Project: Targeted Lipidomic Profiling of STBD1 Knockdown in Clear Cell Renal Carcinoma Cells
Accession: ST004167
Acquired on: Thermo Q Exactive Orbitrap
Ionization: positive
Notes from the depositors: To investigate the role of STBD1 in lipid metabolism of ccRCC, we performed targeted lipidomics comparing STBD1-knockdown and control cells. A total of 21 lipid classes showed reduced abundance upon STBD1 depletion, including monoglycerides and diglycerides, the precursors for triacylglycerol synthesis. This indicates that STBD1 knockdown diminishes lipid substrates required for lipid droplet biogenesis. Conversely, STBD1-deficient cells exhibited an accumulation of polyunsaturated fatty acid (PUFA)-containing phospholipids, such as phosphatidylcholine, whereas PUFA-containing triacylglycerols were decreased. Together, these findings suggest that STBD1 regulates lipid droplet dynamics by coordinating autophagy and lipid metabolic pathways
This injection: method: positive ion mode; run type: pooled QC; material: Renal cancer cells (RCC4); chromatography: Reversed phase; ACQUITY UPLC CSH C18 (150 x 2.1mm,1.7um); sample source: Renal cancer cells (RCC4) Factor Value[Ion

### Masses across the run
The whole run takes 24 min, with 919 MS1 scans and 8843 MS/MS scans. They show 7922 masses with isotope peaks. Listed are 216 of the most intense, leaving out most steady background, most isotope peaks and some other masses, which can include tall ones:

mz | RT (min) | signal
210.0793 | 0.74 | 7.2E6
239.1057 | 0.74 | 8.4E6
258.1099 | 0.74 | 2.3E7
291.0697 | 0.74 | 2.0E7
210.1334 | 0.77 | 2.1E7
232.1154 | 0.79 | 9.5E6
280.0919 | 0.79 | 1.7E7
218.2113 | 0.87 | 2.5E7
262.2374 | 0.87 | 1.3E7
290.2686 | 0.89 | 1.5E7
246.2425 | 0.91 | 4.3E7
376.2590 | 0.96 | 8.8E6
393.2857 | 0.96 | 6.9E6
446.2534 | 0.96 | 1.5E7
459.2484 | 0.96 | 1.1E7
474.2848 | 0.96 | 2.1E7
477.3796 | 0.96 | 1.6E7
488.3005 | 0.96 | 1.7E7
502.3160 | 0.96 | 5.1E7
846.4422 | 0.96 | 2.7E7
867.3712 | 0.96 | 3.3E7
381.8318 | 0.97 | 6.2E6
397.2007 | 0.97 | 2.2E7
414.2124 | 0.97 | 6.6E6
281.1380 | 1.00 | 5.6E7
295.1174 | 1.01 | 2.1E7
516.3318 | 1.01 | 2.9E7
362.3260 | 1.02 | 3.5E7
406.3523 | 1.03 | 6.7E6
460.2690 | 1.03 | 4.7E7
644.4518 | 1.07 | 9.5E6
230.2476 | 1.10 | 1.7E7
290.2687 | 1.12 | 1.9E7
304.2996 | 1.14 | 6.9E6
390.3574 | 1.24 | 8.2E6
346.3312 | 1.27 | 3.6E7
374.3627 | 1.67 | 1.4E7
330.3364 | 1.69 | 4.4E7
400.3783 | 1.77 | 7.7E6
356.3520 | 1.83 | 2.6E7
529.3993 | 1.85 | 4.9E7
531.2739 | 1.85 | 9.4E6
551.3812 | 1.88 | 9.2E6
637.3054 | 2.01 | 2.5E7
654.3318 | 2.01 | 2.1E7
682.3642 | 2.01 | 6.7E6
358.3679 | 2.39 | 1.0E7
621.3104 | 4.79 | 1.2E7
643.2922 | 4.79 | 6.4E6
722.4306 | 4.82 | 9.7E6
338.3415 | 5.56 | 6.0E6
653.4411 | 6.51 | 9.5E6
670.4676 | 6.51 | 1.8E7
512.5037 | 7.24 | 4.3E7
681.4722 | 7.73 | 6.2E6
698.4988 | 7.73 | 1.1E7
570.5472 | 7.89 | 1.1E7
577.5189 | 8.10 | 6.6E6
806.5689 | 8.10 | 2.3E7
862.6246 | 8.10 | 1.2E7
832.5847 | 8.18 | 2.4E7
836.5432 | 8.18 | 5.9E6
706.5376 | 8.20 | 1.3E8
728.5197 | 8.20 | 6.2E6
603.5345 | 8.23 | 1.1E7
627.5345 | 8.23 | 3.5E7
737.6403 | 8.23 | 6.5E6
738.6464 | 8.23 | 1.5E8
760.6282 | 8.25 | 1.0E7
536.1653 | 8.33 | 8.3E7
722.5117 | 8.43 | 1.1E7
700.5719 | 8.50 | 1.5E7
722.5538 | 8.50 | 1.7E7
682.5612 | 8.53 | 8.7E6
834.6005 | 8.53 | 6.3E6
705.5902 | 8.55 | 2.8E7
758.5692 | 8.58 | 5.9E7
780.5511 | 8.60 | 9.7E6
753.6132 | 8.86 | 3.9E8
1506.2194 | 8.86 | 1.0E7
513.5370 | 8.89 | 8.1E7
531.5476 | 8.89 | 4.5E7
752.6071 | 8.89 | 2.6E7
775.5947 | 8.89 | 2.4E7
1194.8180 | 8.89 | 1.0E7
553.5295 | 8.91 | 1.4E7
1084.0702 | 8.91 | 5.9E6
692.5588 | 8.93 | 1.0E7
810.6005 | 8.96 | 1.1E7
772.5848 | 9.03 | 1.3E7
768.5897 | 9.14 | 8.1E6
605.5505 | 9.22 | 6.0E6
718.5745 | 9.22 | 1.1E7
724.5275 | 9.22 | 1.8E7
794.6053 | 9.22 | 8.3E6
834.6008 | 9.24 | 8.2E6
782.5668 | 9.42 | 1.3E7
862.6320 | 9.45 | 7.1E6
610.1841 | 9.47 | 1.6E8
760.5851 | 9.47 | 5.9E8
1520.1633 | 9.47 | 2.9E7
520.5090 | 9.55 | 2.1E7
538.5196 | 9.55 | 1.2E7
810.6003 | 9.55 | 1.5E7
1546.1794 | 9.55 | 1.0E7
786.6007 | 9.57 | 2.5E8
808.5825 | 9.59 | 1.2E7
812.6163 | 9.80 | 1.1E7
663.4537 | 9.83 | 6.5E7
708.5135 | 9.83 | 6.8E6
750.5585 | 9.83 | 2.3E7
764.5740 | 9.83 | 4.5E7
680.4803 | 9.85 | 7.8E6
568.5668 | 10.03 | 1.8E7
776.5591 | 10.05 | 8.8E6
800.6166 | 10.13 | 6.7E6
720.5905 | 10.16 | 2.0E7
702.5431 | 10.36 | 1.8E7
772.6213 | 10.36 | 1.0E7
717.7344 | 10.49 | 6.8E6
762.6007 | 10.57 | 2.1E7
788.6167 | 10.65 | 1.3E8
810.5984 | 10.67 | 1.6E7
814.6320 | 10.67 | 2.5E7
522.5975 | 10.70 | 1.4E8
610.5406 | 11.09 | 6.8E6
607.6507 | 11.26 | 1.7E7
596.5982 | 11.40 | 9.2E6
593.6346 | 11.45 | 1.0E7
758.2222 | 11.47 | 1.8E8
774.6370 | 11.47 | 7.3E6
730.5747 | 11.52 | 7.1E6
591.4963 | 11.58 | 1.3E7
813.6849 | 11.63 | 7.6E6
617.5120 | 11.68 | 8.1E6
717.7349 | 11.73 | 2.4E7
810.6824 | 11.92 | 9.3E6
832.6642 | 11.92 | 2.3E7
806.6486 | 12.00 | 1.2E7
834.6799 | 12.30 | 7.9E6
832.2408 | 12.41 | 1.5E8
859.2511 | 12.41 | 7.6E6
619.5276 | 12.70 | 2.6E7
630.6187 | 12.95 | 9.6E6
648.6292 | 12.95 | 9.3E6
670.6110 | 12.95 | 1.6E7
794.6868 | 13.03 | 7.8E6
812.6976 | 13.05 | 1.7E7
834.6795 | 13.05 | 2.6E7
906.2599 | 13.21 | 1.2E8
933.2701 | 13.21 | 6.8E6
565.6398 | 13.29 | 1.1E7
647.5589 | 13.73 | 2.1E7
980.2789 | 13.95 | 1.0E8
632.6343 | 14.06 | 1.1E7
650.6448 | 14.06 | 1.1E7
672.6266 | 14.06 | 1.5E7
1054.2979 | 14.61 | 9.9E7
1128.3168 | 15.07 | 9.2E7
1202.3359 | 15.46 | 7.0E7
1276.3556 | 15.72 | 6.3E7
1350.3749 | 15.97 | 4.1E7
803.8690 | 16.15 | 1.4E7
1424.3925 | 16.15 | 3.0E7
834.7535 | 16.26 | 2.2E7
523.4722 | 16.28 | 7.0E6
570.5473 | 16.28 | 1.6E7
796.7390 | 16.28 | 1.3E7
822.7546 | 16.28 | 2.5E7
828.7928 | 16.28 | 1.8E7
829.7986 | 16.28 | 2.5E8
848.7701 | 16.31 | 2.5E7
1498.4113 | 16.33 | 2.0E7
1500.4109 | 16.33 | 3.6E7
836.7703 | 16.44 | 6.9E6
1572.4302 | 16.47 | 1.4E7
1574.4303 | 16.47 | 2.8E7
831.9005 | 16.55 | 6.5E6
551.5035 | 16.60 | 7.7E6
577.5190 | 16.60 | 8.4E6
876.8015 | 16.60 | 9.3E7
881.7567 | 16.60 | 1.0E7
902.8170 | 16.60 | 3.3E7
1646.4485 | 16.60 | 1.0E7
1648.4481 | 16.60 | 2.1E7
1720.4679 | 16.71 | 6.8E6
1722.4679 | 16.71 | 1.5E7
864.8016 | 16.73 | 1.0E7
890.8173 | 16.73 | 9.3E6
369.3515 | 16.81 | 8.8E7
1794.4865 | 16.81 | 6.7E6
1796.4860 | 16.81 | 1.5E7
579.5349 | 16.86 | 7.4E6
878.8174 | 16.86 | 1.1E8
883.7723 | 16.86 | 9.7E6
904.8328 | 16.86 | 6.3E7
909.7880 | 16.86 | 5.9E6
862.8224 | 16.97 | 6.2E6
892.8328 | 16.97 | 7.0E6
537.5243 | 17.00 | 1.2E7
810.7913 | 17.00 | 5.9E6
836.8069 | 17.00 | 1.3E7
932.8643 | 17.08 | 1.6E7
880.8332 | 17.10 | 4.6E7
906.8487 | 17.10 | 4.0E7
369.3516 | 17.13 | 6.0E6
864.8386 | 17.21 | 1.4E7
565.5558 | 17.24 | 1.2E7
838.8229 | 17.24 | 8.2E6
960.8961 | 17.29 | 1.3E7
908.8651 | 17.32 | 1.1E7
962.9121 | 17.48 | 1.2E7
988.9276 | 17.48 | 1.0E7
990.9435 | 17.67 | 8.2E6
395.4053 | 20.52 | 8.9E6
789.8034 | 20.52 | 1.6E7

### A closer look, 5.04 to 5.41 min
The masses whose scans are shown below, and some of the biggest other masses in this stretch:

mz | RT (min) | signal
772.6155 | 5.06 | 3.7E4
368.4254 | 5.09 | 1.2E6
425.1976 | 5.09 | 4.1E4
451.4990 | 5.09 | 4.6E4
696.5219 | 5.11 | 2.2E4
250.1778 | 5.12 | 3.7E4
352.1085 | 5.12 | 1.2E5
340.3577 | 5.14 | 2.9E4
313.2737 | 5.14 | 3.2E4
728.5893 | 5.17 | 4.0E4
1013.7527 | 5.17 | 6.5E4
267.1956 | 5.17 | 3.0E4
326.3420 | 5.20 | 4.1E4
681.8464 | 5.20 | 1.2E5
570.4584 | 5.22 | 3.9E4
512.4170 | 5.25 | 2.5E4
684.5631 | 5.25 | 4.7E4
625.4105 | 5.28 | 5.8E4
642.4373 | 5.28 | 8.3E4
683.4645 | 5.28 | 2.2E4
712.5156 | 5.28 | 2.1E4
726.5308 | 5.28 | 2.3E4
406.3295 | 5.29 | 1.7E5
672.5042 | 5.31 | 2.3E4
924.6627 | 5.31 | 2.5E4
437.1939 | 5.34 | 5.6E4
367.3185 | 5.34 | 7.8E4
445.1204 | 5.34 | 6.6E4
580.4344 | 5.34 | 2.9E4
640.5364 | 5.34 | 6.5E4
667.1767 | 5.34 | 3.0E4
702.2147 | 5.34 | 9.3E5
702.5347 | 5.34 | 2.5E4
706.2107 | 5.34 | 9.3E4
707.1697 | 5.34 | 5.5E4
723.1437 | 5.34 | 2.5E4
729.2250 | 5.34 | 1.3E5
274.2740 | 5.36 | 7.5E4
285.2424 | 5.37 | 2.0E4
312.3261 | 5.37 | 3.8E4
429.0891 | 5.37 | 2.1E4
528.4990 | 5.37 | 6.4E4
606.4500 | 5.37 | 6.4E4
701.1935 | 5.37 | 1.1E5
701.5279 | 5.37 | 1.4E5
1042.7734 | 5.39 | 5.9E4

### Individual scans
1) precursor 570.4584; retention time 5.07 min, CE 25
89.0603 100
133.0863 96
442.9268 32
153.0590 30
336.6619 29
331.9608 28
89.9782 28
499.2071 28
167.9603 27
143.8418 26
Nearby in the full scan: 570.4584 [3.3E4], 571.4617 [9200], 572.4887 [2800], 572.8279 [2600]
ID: The ion is C29H64NO9+. This scan alone may not settle the call.

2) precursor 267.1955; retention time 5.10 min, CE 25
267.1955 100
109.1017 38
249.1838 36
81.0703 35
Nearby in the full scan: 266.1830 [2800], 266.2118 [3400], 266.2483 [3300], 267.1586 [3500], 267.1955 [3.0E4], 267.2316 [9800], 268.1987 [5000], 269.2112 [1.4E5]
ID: The ion is C16H27O3+.
Structure candidates for C16H26O3 [M+H]+, most likely first: CC12OC3(CCCCC3)C(C)(OC13CCCCC3)O2 12%; CC(CO)C1CCC(C)C2CCC3(C)C=CC12OO3 9%; CC1(C)CCCC(C2(O)CCC3C(=O)OCC3C2)C1 9%; other 70%
Assigned peaks: 81.0703 = C6H9+; 109.1017 = C8H13+; 267.1955 = C16H27O3+ (precursor)

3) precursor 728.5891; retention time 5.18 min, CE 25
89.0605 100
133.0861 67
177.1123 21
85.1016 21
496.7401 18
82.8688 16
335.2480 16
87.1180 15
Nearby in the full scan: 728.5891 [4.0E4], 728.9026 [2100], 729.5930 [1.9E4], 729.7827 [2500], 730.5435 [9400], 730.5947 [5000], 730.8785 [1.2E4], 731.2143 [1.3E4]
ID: [M+NH4]+ of C38H78O11; a weak lead is CCCCCCCCCCCCCCCCCCOCCOCCOCCOCCOCCOCCOCCOCCOCCOCCO or something close to it. Class: Organooxygen compounds.
Assigned peaks: 85.1016 = C6H13+; 87.1180 = C6H15+; 335.2480 = C20H33NO3+•

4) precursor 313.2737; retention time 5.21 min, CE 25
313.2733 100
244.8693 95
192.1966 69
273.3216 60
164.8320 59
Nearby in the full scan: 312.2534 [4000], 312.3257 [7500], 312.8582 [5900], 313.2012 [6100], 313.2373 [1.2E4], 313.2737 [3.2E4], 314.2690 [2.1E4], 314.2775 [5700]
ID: Ion formula probably C19H37O3+. This scan alone may not settle the call. Some main peaks are unassigned, so the spectrum may be mixed.

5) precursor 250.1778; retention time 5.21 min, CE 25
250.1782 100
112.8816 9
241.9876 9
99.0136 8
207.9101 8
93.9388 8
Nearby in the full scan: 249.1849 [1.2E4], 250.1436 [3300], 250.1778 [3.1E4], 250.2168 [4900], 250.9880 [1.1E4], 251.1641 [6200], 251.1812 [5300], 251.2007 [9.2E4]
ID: The ion is C13H25NNaO2+. Another ion of the same compound would help confirm this.

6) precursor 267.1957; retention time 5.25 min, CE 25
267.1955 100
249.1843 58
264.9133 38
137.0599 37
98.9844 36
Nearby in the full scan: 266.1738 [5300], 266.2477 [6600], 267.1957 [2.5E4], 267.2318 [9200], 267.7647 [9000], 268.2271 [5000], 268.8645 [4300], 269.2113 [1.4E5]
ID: The ion is C16H27O3+. This scan alone may not settle the call.

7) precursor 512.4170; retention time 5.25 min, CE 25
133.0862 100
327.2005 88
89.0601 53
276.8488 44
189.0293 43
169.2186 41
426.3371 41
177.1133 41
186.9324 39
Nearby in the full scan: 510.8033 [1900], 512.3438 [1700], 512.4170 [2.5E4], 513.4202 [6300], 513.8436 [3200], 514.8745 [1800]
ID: Ion formula probably C26H58NO8+. This scan alone may not settle the call.

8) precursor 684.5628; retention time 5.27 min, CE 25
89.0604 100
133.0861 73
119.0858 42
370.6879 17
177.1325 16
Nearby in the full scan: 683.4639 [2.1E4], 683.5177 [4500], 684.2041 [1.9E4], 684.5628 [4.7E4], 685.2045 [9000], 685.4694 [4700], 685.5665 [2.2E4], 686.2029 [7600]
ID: [M+NH4]+ of C36H74O10; a weak lead is CCCCCCCCCCCCCCCCCCOCCOCCOCCOCCOCCOCCOCCOCCOCCO or something close to it. This scan alone may not settle the call.
Structure candidates for C36H74O10 [M+NH4]+, most likely first: CCCCCCCCCCCCCCCCCCOCCOCCOCCOCCOCCOCCOCCOCCOCCO 30%; other 70%
Assigned peaks: 119.0858 = C9H11+

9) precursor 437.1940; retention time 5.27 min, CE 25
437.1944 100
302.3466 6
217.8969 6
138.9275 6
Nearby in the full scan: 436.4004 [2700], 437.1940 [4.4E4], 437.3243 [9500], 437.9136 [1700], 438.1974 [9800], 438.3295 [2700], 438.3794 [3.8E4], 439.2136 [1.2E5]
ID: Ion formula probably C24H30NaO6+. Another ion of the same compound would help confirm this.

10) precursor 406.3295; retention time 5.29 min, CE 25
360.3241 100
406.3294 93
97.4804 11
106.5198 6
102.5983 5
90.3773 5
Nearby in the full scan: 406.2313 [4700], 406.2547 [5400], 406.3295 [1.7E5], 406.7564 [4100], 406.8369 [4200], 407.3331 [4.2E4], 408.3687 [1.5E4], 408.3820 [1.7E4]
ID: Ion formula probably C23H45NNaO3+. This scan alone may not settle the call.
Structure candidates for C23H45NO3 [M+Na]+, most likely first: Serinolamide A, CCCCCCCCCCCCCC=CCCC(=O)N(C)C(CO)COC 9%; 11-(dodecanoylamino)undecanoic acid, CCCCCCCCCCCC(=O)NCCCCCCCCCCC(=O)O 3%; other 88%
Assigned peaks: 360.3241 = C22H43NNaO+ (loss of CH2O2); 406.3294 = C23H45NNaO3+ (precursor)

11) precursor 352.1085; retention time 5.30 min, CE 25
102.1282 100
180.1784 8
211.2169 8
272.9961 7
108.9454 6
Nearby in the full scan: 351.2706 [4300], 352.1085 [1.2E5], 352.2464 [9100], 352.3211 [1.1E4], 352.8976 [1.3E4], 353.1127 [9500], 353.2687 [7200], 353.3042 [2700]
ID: By mass alone: 102.1282 C6H16N+. Ranked ion formulas (unconfirmed): C9H22NO13+, score 0.60. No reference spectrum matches.

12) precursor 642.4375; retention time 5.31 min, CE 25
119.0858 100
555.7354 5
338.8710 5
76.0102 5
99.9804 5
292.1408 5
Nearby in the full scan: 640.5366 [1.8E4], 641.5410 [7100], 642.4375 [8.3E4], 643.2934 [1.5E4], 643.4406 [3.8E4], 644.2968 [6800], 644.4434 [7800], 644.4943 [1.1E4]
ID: By mass alone: 119.0858 C9H11+. Ranked ion formulas (unconfirmed): C38H60NO7+, score 0.31. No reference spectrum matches.

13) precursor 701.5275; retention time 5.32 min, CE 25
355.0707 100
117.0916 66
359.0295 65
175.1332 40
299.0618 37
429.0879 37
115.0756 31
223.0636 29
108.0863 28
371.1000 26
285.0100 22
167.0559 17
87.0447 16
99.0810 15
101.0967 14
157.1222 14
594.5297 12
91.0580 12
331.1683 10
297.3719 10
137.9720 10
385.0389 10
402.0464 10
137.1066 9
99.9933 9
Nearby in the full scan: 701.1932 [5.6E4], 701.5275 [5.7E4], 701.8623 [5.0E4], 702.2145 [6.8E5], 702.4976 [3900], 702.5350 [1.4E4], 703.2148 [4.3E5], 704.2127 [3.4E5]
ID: By mass alone: 117.0916 C6H13O2+, 115.0756 C6H11O2+, 101.0967 C6H13O+, 99.0810 C6H11O+, 87.0447 C4H7O2+. Formula: undetermined. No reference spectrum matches. The spectrum may be mixed.

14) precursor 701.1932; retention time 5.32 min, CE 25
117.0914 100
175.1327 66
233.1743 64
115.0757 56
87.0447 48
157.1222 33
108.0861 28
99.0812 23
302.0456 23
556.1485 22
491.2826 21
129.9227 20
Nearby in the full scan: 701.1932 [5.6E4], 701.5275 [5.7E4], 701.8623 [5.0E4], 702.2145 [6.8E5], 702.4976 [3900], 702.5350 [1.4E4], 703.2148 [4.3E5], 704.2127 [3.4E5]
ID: Ranked ion formulas (unconfirmed): C37H36BrF2N4O3+, score 0.56; C34H37BrF3N4O4+, score 0.43. Top candidate: [M+H]+ of C37H35BrF2N4O3. Assuming C37H36BrF2N4O3+: fragment formulas: 556.1485 C33H29BrF2N+, 157.1222 C9H17O2+, 117.0914 C6H13O2+, 115.0757 C6H11O2+, 99.0812 C6H11O+, 87.0447 C4H7O2+. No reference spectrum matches. The spectrum may be mixed.

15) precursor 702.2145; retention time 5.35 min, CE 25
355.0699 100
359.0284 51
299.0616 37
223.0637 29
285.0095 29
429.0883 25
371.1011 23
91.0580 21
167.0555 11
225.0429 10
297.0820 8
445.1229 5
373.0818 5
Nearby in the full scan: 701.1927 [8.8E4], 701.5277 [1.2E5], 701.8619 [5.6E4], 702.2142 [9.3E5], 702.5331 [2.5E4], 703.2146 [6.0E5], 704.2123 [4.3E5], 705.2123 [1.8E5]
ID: Reads as siloxane background ion.

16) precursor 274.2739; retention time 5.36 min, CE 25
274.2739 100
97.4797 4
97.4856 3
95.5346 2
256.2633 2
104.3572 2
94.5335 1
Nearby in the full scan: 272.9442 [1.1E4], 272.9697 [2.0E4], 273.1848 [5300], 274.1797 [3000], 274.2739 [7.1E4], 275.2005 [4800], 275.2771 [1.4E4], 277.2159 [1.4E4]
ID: The ion is C16H36NO2+. This scan alone may not settle the call.

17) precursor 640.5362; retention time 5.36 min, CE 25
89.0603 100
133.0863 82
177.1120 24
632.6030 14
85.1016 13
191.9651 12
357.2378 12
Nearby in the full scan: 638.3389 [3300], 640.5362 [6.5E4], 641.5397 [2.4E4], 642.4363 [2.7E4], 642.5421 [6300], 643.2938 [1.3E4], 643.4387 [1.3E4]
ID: [M+NH4]+ of C34H70O9; a weak lead is CCCCCCCCCCCCCCCCCCOCCOCCOCCOCCOCCOCCOCCOCCO or something close to it. Class: Organooxygen compounds.
Assigned peaks: 85.1016 = C6H13+

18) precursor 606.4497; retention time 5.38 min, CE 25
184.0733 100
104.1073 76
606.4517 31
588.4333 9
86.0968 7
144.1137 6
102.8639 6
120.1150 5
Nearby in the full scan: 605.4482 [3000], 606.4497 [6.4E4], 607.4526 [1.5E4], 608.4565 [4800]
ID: Fragments are those of a lysophosphatidylcholine. Mass fits LPC 24:1, C32H64NO7P, as [M+H]+.
Assigned peaks: 86.0968 = C5H12N+; 104.1073 = C5H14NO+; 184.0733 = C5H15NO4P+; 606.4517 = C32H65NO7P+ (precursor)

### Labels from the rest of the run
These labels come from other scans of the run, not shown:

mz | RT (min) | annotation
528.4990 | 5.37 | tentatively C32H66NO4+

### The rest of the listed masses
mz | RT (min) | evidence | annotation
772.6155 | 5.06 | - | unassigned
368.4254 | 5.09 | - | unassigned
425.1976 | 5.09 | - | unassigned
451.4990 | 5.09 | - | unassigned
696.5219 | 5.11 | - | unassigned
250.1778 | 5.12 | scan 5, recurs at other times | probably C13H25NNaO2+ (perhaps background, or a peak's tail)
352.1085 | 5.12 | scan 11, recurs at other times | unassigned (perhaps background, or a peak's tail)
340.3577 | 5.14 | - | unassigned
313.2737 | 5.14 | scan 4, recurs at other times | tentatively C19H37O3+ (the spectrum may be mixed) (perhaps background, or a peak's tail)
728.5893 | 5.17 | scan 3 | tentatively CCCCCCCCCCCCCCCCCCOCCOCCOCCOCCOCCOCCOCCOCCOCCOCCO or an isomer, C38H78O11 [M+NH4]+, usually a lab contaminant
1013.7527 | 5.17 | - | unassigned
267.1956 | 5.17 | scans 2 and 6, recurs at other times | C16H27O3+ (perhaps background, or a peak's tail)
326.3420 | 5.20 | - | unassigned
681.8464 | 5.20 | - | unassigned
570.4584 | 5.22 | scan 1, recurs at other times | probably C29H64NO9+ (perhaps background, or a peak's tail)
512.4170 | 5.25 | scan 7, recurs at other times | tentatively C26H58NO8+ (perhaps background, or a peak's tail)
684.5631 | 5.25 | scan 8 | tentatively CCCCCCCCCCCCCCCCCCOCCOCCOCCOCCOCCOCCOCCOCCOCCO or an isomer, C36H74O10 [M+NH4]+, usually a lab contaminant
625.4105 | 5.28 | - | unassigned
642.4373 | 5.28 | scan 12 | unassigned
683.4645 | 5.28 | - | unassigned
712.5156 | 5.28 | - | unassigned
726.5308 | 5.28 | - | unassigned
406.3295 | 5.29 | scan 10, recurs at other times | tentatively C23H45NNaO3+ (perhaps background, or a peak's tail)
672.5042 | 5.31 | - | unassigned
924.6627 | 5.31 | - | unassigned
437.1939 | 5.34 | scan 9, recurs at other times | tentatively C24H30NaO6+ (perhaps background, or a peak's tail)
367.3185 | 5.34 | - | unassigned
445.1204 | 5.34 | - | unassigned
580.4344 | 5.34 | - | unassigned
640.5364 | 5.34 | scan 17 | tentatively CCCCCCCCCCCCCCCCCCOCCOCCOCCOCCOCCOCCOCCOCCO or an isomer, C34H70O9 [M+NH4]+, usually a lab contaminant
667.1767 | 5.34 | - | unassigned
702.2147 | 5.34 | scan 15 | probably a siloxane background ion
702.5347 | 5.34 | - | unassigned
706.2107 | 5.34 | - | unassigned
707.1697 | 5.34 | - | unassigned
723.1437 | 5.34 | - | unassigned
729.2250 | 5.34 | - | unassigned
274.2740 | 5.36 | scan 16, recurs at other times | probably C16H36NO2+ (perhaps background, or a peak's tail)
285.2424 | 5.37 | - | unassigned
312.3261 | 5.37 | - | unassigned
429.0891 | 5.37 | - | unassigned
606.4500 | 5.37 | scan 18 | LPC 24:1, C32H64NO7P [M+H]+
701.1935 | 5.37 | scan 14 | unassigned
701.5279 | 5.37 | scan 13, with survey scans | probably an isotope peak of 701.1935
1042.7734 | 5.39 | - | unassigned